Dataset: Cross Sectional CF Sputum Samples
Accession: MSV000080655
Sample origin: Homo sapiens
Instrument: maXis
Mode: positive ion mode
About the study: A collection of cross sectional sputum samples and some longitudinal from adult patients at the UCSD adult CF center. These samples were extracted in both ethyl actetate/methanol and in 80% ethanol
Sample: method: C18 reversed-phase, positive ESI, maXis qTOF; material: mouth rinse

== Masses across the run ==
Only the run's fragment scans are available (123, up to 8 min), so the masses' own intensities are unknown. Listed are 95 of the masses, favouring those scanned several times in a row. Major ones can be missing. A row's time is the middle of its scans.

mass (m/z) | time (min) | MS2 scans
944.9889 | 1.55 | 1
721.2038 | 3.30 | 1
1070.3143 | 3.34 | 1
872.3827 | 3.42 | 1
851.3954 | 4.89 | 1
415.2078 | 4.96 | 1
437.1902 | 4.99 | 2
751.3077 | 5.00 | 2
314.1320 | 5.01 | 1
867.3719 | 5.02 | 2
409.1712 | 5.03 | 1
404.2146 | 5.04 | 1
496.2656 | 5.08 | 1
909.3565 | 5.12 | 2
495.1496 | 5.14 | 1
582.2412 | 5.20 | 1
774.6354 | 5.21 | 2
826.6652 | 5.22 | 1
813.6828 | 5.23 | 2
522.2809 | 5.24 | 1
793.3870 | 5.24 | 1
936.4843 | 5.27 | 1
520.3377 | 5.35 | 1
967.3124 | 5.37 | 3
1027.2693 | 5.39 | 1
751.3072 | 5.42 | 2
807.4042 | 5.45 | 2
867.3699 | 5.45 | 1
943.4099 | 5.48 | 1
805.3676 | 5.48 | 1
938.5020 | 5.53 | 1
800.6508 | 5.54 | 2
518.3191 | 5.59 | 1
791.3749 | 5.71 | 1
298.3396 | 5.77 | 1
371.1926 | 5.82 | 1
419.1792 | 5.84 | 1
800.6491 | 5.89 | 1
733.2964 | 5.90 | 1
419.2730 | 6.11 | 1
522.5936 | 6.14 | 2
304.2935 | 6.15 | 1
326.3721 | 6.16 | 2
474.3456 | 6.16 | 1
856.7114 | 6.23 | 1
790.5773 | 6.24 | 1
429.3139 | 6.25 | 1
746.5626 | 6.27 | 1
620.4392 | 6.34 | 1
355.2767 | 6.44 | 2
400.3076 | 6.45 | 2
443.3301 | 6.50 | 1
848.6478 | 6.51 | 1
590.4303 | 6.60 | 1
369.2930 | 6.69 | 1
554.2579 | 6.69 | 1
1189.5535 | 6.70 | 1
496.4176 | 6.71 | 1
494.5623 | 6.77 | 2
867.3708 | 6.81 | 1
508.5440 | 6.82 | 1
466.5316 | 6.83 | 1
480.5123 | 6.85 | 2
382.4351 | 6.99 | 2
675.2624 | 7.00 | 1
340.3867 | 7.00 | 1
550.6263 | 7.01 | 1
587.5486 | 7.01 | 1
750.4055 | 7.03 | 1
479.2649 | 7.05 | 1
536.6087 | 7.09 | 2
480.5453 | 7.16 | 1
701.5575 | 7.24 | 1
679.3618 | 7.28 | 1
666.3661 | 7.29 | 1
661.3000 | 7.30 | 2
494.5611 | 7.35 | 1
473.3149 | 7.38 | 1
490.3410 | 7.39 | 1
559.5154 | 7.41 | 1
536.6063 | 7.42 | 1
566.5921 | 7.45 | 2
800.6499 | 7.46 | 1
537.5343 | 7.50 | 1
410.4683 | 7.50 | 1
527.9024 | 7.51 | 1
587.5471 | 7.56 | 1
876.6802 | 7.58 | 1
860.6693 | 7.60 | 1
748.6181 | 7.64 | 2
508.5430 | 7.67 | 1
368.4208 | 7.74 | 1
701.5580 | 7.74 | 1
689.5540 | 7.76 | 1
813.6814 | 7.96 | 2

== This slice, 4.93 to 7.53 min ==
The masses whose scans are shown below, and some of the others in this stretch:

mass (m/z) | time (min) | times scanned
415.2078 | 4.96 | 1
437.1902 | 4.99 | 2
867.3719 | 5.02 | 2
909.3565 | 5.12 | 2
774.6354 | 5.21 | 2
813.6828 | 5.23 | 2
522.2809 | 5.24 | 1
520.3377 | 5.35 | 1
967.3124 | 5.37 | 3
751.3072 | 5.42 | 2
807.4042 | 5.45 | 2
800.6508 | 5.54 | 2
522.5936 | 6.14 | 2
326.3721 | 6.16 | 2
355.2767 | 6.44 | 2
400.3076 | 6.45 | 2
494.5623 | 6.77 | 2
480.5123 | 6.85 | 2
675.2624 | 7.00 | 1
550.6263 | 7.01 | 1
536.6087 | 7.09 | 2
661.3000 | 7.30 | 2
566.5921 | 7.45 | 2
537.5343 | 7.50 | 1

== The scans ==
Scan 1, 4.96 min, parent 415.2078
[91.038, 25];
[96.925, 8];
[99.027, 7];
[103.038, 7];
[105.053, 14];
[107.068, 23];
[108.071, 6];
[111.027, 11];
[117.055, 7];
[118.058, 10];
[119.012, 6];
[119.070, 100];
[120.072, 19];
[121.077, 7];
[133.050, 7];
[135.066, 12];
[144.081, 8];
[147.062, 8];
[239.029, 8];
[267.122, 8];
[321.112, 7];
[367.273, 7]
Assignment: Fragments with one fitting formula: 144.081 C10H10N+, 119.070 C5H11O3+, 117.055 C5H9O3+, 103.038 C4H7O3+, 91.038 C3H7O3+. No formula scored well. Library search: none.

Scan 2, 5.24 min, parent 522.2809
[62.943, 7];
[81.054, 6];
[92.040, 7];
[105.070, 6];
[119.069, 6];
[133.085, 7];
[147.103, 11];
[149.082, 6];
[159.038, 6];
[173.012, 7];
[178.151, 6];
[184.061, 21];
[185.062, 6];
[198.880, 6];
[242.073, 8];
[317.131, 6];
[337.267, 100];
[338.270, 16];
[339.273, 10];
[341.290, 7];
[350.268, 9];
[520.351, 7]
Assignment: Probably LPS 18:2, C24H44NO9P, as [M+H]+.
Annotated peaks: 105.070 C8H9+; 119.069 C5H11O3+; 133.085 C6H13O3+; 147.103 C10H13N+•; 350.268 C21H36NO3+ loss of C3H9O6P

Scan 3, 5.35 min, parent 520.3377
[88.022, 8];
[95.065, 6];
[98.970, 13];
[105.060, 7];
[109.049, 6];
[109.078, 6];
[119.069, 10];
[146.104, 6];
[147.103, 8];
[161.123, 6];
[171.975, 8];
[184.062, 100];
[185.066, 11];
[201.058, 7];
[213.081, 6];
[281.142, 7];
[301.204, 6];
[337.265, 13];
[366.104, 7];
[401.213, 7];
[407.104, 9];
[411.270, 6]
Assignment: Fragments with one fitting formula: 119.069 C5H11O3+, 109.049 C3H9O4+. No formula scored well. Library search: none.

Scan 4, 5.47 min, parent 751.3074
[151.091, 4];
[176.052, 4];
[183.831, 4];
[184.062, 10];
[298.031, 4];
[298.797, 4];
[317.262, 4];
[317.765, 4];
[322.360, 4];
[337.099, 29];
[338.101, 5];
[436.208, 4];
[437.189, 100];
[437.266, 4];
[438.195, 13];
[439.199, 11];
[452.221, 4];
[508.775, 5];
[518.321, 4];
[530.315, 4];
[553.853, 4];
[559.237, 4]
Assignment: Formula candidates: C40H51N2O8S2+, score 0.21. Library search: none.

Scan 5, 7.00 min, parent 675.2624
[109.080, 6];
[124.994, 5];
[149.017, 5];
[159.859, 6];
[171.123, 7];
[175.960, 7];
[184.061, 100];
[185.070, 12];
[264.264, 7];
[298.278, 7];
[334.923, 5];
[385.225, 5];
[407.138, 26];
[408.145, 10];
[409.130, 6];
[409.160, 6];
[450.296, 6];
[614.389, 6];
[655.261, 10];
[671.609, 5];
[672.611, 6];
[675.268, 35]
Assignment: Best ion formula, uncertain: C32H44NaO14+. A better scan would help confirm this. Much of the strong signal is not assigned to this ion.

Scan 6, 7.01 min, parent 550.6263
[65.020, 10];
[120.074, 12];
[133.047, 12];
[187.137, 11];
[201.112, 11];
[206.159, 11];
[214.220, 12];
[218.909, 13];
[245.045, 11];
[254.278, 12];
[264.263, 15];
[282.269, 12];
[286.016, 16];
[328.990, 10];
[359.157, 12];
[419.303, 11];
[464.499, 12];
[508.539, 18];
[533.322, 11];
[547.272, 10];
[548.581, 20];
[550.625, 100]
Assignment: Best ion formula, uncertain: C38H80N+. Much of the strong signal is not assigned to this ion.

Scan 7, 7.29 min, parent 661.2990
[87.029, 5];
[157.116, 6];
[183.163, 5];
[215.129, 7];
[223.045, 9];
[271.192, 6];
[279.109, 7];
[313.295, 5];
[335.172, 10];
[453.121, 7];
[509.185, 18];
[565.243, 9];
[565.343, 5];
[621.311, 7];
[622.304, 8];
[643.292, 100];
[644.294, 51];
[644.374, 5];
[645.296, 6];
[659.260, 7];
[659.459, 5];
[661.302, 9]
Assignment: Mass differences fit H2O to 643.292. Formula candidates: C37H42N4NaO6+, score 0.15. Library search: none.

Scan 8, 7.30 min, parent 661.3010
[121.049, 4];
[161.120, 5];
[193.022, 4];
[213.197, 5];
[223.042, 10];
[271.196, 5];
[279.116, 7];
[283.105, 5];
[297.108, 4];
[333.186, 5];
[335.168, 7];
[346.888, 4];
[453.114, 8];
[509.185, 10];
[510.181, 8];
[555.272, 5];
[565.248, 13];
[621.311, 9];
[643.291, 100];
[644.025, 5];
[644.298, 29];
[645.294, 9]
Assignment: Best ion formula, uncertain: C39H41N4O6+.
Annotated peaks: 121.049 C4H9O4+; 213.197 C12H25N2O+; 279.116 C22H15+; 297.108 C13H17N2O6+; 333.186 C23H25O2+; 509.185 C29H25N4O5+ loss of C10H16O; 643.291 C39H39N4O5+ loss of H2O; 644.298 C39H40N4O5+•

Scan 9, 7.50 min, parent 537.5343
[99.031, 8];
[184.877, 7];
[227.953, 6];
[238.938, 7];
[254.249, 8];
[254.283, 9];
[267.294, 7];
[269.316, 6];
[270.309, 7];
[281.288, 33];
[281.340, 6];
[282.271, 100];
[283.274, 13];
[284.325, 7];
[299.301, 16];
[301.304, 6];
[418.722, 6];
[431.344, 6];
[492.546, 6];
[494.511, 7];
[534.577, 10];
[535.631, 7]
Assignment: Best ion formula, uncertain: C34H69N2O2+. Much of the strong signal is not assigned to this ion.

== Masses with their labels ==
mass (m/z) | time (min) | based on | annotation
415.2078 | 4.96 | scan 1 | not assigned
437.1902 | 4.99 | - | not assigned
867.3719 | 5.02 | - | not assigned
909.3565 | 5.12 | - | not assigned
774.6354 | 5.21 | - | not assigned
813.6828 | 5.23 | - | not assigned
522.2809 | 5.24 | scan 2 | likely LPS 18:2, C24H44NO9P [M+H]+
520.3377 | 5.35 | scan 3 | not assigned
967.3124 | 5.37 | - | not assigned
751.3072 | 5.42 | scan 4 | not assigned
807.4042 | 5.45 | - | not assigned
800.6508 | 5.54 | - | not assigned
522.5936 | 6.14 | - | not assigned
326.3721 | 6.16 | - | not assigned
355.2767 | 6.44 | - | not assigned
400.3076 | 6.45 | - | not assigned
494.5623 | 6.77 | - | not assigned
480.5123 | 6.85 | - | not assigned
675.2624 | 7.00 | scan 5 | tentatively C32H44NaO14+ (the spectrum may be mixed)
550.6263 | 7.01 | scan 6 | tentatively C38H80N+ (the spectrum may be mixed)
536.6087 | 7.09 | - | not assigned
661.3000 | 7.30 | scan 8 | tentatively C39H41N4O6+
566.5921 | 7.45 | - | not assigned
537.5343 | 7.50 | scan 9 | tentatively C34H69N2O2+ (the spectrum may be mixed)